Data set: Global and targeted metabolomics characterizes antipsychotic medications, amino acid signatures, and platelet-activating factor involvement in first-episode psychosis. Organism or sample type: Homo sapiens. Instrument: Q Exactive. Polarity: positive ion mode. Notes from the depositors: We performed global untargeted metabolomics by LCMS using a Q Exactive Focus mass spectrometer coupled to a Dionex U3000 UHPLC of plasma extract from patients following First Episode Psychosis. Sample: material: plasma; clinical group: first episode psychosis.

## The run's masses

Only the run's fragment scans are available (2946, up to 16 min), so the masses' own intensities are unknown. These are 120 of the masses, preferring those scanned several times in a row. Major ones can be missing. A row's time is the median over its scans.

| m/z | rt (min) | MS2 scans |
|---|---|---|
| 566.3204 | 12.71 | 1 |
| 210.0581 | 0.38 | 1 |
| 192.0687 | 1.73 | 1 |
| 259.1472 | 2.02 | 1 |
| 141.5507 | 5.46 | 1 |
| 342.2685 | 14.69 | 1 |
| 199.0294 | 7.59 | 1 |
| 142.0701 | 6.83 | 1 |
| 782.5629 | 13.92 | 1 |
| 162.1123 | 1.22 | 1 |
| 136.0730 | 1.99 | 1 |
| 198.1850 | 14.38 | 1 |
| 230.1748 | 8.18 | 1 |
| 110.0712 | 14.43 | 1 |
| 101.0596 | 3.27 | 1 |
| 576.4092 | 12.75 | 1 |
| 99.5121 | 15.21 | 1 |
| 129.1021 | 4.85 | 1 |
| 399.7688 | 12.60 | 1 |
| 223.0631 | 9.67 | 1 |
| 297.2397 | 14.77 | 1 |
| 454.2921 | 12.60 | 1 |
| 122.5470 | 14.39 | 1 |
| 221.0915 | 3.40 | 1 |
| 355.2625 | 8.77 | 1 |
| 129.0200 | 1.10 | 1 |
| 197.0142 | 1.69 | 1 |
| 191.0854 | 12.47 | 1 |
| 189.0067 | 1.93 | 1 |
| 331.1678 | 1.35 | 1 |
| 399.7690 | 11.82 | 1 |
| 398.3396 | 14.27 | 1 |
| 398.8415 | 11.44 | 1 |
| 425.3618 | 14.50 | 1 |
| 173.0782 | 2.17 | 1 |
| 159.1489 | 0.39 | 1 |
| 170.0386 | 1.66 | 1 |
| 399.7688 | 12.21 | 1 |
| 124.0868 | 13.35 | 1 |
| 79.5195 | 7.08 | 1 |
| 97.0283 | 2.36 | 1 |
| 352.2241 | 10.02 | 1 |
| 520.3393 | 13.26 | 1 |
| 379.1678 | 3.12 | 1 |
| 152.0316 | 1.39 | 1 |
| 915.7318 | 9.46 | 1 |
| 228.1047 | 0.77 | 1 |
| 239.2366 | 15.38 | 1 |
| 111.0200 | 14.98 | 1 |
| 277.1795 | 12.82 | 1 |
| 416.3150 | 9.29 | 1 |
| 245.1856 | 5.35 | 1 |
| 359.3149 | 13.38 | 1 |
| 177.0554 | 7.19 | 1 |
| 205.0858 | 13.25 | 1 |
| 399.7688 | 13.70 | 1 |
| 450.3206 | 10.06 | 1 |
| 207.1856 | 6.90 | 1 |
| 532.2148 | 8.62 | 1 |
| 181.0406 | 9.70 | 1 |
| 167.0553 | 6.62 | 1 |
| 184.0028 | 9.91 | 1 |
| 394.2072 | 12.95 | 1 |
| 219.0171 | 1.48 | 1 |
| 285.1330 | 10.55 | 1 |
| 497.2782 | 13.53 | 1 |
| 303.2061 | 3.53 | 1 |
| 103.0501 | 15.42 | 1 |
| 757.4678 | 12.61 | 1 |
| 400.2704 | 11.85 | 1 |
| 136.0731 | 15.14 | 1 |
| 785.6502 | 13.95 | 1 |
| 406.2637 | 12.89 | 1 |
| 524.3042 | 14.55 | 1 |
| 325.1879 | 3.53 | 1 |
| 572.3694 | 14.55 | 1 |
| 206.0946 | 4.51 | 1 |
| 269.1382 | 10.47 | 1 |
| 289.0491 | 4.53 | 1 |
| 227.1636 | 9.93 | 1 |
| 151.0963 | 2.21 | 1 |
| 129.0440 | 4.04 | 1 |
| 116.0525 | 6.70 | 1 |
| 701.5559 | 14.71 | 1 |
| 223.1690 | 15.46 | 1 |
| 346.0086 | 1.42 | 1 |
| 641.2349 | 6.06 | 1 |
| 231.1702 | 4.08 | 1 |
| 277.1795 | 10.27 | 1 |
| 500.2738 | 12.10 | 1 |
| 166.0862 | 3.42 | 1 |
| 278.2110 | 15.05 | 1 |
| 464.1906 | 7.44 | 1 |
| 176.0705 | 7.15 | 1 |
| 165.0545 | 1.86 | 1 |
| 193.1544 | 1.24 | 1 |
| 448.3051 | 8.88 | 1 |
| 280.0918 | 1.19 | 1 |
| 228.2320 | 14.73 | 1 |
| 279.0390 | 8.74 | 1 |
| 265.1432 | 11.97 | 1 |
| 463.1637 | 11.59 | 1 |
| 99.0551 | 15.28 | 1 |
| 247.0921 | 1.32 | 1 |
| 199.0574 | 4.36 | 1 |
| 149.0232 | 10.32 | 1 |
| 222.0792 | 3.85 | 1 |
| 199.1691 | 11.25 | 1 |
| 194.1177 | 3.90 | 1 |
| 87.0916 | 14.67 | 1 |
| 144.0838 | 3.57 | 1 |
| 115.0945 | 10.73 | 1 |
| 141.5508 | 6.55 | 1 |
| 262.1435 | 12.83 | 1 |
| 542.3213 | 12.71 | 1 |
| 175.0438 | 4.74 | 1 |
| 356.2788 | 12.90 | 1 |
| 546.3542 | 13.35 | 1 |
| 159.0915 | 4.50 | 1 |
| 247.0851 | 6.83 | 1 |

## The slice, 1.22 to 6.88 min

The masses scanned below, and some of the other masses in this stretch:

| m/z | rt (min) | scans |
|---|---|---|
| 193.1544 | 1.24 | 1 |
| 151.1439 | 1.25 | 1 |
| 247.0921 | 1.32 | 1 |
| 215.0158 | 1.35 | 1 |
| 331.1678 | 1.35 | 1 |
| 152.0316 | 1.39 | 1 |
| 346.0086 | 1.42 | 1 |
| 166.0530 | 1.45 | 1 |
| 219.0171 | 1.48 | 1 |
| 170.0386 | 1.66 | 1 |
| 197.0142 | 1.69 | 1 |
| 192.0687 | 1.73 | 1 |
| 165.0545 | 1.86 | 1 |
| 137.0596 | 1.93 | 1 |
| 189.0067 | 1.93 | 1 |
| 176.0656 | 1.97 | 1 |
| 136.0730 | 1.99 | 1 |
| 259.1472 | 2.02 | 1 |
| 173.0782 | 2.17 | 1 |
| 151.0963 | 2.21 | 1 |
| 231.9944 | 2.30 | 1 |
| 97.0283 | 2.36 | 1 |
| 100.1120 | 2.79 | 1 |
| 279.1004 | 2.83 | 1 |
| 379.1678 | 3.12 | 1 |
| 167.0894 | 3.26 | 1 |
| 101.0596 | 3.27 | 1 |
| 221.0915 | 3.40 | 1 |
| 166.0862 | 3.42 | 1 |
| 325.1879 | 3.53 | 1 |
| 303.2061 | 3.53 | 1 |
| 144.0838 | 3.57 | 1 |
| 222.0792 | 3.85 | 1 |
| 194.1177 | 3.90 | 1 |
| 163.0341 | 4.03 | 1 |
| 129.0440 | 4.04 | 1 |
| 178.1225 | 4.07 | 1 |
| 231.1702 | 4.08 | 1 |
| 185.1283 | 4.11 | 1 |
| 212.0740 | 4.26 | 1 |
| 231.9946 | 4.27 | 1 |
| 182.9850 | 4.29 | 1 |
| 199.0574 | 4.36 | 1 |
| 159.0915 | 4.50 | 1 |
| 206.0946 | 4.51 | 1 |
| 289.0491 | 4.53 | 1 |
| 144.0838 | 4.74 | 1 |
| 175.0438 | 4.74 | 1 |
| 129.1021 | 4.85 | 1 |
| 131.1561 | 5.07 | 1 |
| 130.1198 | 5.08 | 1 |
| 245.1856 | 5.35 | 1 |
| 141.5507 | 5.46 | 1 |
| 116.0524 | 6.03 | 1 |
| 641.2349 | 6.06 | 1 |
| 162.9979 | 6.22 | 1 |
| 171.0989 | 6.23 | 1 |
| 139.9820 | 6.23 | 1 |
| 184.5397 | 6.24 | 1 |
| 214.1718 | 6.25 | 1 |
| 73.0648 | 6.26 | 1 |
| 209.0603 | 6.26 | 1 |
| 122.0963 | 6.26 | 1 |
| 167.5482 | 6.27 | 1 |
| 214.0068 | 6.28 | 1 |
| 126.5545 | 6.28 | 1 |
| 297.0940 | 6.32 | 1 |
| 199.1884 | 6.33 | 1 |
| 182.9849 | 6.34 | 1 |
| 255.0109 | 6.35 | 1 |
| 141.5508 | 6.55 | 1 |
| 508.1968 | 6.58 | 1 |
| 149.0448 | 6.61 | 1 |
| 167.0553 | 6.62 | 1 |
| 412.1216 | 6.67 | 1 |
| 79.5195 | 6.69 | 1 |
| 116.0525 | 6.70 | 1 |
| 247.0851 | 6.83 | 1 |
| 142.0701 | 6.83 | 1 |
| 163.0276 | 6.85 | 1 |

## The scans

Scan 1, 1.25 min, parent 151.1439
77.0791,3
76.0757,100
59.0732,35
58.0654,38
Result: Composition C6H19N2O2+; not identified further. Confidence 1.00. Likely class: Organonitrogen compounds.
Fragment ions: 76.0757 C3H10NO+ (loss of C3H9NO) | 58.0654 C3H8N+

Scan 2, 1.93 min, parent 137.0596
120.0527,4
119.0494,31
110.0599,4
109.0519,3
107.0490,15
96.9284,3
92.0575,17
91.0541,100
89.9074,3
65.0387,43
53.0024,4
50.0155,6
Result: C8H9O2+; most likely C8H8O2 as [M+H]+. No structure assigned. Confidence 0.80.
Fragment ions: 119.0494 C8H7O+ (loss of H2O) | 107.0490 C7H7O+ (loss of CH2O) | 91.0541 C7H7+ (loss of CH2O2) | 65.0387 C5H5+ (loss of C3H4O2) | 53.0024 C3HO+ (loss of C5H8O)
Chance of each structure for C8H8O2 [M+H]+: 3,4-Dihydroxystyrene, C=Cc1ccc(O)c(O)c1 0.16 | 2-hydroxy-3-methylcyclohepta-2,4,6-trien-1-one, Cc1ccccc(=O)c1O 0.04 | 2'-Hydroxyacetophenone, CC(=O)c1ccccc1O 0.03 | Phenylacetic acid, O=C(O)Cc1ccccc1 0.03 | not listed 0.74

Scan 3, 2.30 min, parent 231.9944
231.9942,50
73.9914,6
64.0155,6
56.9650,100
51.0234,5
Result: Reads as inorganic or metal-containing ion. This scan alone may not settle the call. Confidence 0.78.

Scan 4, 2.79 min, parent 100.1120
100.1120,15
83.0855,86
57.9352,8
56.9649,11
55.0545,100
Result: Composition C6H14N+; not identified further. Confidence 1.00. Likely class: Organonitrogen compounds.
Fragment ions: 100.1120 C6H14N+ (precursor) | 83.0855 C6H11+ (loss of NH3) | 55.0545 C4H7+ (loss of C2H7N)

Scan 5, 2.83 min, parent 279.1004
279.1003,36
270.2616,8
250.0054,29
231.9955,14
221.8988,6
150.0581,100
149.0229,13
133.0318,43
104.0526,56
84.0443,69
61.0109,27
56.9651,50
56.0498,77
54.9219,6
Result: C10H18N2O5S, [M+H]+: gamma-Glutamylmethionine or an isomer (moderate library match). CSCCC(NC(=O)CCC(N)C(=O)O)C(=O)O. Compound class: Carboxylic acids and derivatives.
Fragment ions: 279.1003 C10H19N2O5S+ (precursor) | 150.0581 C5H12NO2S+ | 149.0229 C8H5O3+ | 133.0318 C5H9O2S+ | 104.0526 C4H10NS+ | 84.0443 C4H6NO+ | 61.0109 C2H5S+ | 56.0498 C3H6N+

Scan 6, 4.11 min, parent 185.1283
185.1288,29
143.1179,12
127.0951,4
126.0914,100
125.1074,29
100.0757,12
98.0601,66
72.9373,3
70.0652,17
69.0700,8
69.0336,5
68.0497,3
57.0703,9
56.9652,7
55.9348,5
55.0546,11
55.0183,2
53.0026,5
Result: Composition C9H17N2O2+; not identified further. Confidence 1.00. Likely class: Pyrrolidines.
Fragment ions: 185.1288 C9H17N2O2+ (precursor) | 143.1179 C7H15N2O+ (loss of C2H2O) | 126.0914 C7H12NO+ (loss of C2H5NO) | 125.1074 C7H13N2+ (loss of C2H4O2) | 100.0757 C5H10NO+ (loss of C4H7NO) | 98.0601 C5H8NO+ (loss of C4H9NO) | 70.0652 C4H8N+ | 69.0700 C5H9+ | 69.0336 C4H5O+ | 57.0703 C4H9+ | 55.0546 C4H7+ | 53.0026 C3HO+

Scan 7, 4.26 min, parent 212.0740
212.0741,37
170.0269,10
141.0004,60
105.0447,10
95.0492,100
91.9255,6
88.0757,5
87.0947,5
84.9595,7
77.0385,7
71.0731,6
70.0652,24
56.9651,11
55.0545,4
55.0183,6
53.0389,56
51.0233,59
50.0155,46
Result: Ion formula probably C10H14NO2S+. Confidence 0.54.
Fragment ions: 212.0741 C10H14NO2S+ (precursor) | 170.0269 C7H8NO2S+ (loss of C3H6) | 141.0004 C6H5O2S+ (loss of C4H9N) | 95.0492 C6H7O+ | 88.0757 C4H10NO+ | 77.0385 C6H5+ | 70.0652 C4H8N+ | 55.0545 C4H7+ | 55.0183 C3H3O+ | 53.0389 C4H5+ | 51.0233 C4H3+ | 50.0155 C4H2+•
Chance of each structure for C10H13NO2S [M+H]+: 1-(benzenesulfonyl)pyrrolidine, O=S(=O)(c1ccccc1)N1CCCC1 0.44 | not listed 0.56

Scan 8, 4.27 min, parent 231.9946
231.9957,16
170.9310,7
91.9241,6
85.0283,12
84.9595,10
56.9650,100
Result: Reads as inorganic or metal-containing ion. This scan alone may not settle the call. Confidence 0.78.

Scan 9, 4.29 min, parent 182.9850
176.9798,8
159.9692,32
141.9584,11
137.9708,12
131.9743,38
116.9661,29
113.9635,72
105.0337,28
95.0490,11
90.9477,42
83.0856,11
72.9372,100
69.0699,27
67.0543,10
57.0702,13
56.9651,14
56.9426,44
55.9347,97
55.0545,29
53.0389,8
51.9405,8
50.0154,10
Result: Reads as inorganic or metal-containing ion. Confidence 0.80.

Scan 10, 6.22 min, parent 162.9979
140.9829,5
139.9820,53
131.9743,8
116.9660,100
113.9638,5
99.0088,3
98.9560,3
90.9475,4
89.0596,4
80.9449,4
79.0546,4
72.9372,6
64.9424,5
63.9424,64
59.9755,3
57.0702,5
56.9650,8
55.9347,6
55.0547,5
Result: Reads as inorganic or metal-containing ion. Confidence 0.80.

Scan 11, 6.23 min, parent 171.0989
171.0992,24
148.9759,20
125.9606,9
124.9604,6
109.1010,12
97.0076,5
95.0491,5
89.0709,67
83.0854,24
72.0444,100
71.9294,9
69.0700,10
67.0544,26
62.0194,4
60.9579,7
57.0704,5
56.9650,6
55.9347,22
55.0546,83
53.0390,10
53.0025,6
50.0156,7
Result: By mass alone: 95.0491 C6H7O+. Formula: undetermined. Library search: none.

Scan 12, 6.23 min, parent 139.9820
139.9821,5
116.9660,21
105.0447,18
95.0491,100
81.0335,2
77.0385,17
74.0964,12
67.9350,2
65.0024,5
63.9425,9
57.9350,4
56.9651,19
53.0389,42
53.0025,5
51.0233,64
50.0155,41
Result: Formula: undetermined. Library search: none.

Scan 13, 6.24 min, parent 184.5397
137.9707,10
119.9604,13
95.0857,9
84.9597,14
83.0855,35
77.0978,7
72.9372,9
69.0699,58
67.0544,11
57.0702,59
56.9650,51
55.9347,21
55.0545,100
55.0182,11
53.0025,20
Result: Formula: undetermined. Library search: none.

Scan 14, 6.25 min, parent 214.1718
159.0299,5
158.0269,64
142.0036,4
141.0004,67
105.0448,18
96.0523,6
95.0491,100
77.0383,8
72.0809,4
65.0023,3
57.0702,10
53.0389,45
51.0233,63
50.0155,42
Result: Formula: undetermined. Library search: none.

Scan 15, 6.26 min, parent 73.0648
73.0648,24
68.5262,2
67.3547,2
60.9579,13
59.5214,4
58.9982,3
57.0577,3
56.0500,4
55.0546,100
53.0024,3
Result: C4H9O+; most likely C4H8O as [M+H]+. No structure assigned. Confidence 0.95.
Fragment ions: 73.0648 C4H9O+ (precursor) | 55.0546 C4H7+ (loss of H2O)
Chance of each structure for C4H8O [M+H]+: Tetrahydrofuran, C1CCOC1 0.34 | Butanone, CCC(C)=O 0.08 | 2-methylpropanal, CC(C)C=O 0.06 | Cyclobutanol, OC1CCC1 0.03 | not listed 0.49

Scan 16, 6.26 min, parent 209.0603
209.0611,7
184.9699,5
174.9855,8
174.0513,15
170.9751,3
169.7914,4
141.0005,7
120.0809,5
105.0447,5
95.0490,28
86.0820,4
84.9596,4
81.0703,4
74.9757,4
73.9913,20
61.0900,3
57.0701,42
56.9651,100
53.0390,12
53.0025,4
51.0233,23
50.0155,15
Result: Ion formula probably C9H14NaO2S+. Another ion of the same compound would help confirm this. Some main peaks are unassigned, so the spectrum may be mixed.

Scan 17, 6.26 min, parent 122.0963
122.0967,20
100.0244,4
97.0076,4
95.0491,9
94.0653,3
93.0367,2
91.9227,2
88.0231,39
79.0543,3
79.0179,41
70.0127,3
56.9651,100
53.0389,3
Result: Ion formula probably C8H12N+. This scan alone may not settle the call. Some main peaks are unassigned, so the spectrum may be mixed.

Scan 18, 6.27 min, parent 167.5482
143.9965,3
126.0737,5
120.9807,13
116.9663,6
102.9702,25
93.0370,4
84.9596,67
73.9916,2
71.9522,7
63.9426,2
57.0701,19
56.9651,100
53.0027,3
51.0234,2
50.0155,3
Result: Reads as inorganic or metal-containing ion. Confidence 0.80.

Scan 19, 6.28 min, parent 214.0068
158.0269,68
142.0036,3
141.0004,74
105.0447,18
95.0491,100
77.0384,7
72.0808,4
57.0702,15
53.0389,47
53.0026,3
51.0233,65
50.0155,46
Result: Formula: undetermined. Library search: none.

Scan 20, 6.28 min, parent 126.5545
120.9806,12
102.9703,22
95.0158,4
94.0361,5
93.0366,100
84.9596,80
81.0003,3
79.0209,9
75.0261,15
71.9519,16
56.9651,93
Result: Reads as inorganic or metal-containing ion. Confidence 0.80.

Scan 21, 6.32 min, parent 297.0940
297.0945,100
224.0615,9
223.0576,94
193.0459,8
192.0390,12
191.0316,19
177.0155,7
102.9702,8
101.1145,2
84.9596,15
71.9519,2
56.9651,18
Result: Ion formula probably C12H18NaO7+. Confidence 0.74.
Fragment ions: 297.0945 C12H18NaO7+ (precursor) | 223.0576 C9H12NaO5+ (loss of C3H6O2) | 192.0390 C8H9NaO4+• | 191.0316 C8H8NaO4+ | 177.0155 C7H6NaO4+

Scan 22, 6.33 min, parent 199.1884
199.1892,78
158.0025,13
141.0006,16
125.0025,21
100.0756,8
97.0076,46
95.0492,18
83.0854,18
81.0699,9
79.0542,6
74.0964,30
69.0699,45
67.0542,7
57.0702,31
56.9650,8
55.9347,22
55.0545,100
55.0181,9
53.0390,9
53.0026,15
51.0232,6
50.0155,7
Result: By mass alone: 74.0964 C4H12N+. Formula: undetermined. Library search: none.

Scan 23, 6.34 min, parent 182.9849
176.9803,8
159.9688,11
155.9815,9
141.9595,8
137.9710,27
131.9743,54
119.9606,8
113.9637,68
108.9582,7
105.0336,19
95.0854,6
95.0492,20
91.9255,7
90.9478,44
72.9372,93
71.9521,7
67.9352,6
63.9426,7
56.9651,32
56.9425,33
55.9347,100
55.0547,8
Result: Reads as inorganic or metal-containing ion. Confidence 0.80.

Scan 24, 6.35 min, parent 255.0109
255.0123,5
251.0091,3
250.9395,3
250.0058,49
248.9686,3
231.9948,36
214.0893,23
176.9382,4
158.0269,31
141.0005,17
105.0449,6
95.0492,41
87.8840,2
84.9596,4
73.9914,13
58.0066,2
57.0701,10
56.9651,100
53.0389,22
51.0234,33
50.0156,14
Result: By mass alone: 53.0389 C4H5+, 51.0234 C4H3+. Formula: undetermined. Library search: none.

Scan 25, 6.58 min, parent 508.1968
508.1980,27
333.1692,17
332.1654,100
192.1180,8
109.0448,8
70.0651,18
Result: C25H31FNO9+; most likely C25H30FNO9 as [M+H]+. No structure assigned. Confidence 0.89. Likely class: Organooxygen compounds.
Fragment ions: 508.1980 C25H31FNO9+ (precursor) | 332.1654 C19H23FNO3+ | 192.1180 C12H15FN+ | 109.0448 C7H6F+ | 70.0651 C4H8N+
Chance of each structure for C25H30FNO9 [M+H]+: COc1cc(OCC2CNCCC2c2ccc(F)cc2)ccc1OC1OC(C(=O)O)C(O)C(O)C1O 0.15 | COc1cc(OC2OC(C(=O)O)C(O)C(O)C2O)ccc1OCC1CNCCC1c1ccc(F)cc1 (in silico) 0.05 | COc1ccc(OCC2CNCCC2c2ccc(F)cc2)cc1OC1OC(C(=O)O)C(O)C(O)C1O (in silico) 0.03 | not listed 0.77

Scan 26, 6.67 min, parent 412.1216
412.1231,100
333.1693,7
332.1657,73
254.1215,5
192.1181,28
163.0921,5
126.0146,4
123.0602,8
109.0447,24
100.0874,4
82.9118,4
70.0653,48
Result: C19H23FNO6S+; most likely C19H22FNO6S as [M+H]+. No structure assigned. Confidence 0.95. Likely class: Carboxylic acids and derivatives.
Fragment ions: 412.1231 C19H23FNO6S+ (precursor) | 332.1657 C19H23FNO3+ (loss of SO3) | 192.1181 C12H15FN+ | 163.0921 C11H12F+ | 123.0602 C8H8F+ | 109.0447 C7H6F+ | 70.0653 C4H8N+
Chance of each structure for C19H22FNO6S [M+H]+: COc1cc(OCC2CNCCC2c2ccc(F)cc2)ccc1OS(=O)(=O)O 0.20 | COc1ccc(OCC2CNCCC2c2ccc(F)cc2)cc1OS(=O)(=O)O (in silico) 0.04 | COc1cc(OS(=O)(=O)O)ccc1OCC1CNCCC1c1ccc(F)cc1 (in silico) 0.03 | not listed 0.73

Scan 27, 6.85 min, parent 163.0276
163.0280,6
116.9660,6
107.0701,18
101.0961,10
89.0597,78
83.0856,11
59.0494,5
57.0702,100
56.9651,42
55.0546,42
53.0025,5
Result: By mass alone: 59.0494 C3H7O+, 55.0546 C4H7+. Formula: undetermined. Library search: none.

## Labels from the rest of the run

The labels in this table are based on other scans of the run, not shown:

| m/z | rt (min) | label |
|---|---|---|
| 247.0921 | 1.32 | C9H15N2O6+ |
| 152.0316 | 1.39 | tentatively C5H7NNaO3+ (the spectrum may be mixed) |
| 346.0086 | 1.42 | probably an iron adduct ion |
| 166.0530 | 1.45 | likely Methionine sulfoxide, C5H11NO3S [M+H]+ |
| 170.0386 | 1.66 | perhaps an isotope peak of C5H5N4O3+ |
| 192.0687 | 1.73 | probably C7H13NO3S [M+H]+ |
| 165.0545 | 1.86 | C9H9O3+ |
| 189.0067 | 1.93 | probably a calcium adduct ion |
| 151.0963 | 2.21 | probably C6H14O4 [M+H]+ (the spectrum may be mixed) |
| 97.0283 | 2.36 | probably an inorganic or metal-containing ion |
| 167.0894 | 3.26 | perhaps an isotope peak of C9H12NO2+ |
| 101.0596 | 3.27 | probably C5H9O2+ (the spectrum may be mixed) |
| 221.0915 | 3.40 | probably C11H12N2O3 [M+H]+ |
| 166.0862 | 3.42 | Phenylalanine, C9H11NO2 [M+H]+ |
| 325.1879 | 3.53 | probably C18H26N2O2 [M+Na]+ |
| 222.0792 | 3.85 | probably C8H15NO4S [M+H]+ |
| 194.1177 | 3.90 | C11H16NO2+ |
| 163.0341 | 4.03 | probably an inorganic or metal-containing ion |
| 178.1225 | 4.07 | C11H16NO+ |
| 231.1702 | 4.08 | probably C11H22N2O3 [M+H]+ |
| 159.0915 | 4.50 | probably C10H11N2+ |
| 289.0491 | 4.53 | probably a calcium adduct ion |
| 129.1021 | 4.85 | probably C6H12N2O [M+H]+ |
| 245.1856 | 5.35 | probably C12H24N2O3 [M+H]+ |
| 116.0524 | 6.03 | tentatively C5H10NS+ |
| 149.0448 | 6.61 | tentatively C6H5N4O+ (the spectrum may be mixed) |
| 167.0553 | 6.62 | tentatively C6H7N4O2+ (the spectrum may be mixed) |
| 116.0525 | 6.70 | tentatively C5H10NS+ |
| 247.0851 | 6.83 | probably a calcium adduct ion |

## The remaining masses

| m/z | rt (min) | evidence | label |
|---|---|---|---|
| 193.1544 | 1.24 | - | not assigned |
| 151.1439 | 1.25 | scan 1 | C6H19N2O2+ |
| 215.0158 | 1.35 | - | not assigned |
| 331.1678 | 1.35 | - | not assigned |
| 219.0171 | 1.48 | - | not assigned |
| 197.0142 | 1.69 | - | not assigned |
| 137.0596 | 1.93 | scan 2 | probably C8H8O2 [M+H]+ |
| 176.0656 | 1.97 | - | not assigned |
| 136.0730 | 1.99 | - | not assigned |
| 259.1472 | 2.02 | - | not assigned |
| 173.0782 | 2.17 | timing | probably [M+Na]+ of the molecule that gives 151.0963 (C6H14O4) |
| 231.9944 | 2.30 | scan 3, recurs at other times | probably an inorganic or metal-containing ion (perhaps background, or a peak's tail) |
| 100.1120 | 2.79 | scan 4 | C6H14N+ |
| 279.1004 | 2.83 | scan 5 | tentatively gamma-Glutamylmethionine or an isomer, C10H18N2O5S [M+H]+ |
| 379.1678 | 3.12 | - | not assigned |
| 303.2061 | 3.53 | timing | probably [M+H]+ of the molecule that gives 325.1879 (C18H26N2O2) |
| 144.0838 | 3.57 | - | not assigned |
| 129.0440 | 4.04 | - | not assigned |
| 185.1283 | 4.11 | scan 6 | C9H17N2O2+ |
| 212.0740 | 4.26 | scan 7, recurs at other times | tentatively C10H14NO2S+ (perhaps background, or a peak's tail) |
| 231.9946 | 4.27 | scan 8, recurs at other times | probably an inorganic or metal-containing ion (perhaps background, or a peak's tail) |
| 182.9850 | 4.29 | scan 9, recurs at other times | probably an inorganic or metal-containing ion (perhaps background, or a peak's tail) |
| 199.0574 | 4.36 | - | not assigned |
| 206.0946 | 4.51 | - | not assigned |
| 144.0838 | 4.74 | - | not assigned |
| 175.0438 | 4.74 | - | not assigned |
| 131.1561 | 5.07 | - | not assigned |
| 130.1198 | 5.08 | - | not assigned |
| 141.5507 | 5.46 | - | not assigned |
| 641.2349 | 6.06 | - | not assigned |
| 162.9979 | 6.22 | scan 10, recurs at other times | probably an inorganic or metal-containing ion (perhaps background, or a peak's tail) |
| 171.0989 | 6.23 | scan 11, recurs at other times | not assigned (perhaps background, or a peak's tail) |
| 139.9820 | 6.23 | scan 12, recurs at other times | not assigned (perhaps background, or a peak's tail) |
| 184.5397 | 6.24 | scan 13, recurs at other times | not assigned (perhaps background, or a peak's tail) |
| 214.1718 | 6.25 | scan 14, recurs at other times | not assigned (perhaps background, or a peak's tail) |
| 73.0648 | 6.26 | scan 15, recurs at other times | probably C4H8O [M+H]+ (perhaps background, or a peak's tail) |
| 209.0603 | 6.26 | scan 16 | tentatively C9H14NaO2S+ (the spectrum may be mixed) |
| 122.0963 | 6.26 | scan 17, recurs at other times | tentatively C8H12N+ (the spectrum may be mixed) (perhaps background, or a peak's tail) |
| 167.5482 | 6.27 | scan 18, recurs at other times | probably an inorganic or metal-containing ion (perhaps background, or a peak's tail) |
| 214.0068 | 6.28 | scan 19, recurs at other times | not assigned (perhaps background, or a peak's tail) |
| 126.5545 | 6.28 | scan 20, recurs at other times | probably an inorganic or metal-containing ion (perhaps background, or a peak's tail) |
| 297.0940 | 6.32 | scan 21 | tentatively C12H18NaO7+ |
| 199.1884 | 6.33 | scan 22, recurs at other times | not assigned (perhaps background, or a peak's tail) |
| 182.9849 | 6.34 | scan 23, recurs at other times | probably an inorganic or metal-containing ion (perhaps background, or a peak's tail) |
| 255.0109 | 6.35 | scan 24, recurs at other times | not assigned (perhaps background, or a peak's tail) |
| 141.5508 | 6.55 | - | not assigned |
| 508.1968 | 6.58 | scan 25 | probably C25H30FNO9 [M+H]+ |
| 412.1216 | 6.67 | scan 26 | probably C19H22FNO6S [M+H]+ |
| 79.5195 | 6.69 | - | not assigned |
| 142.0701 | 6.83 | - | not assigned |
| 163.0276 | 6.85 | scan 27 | not assigned |

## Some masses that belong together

- At 2.21 min, 2 masses probably come from one molecule, C6H14O4: 151.0963 [M+H]+ and 173.0782 [M+Na]+.
- At 3.53 min, 2 masses probably come from one molecule, C18H26N2O2: 325.1879 [M+Na]+ and 303.2061 [M+H]+.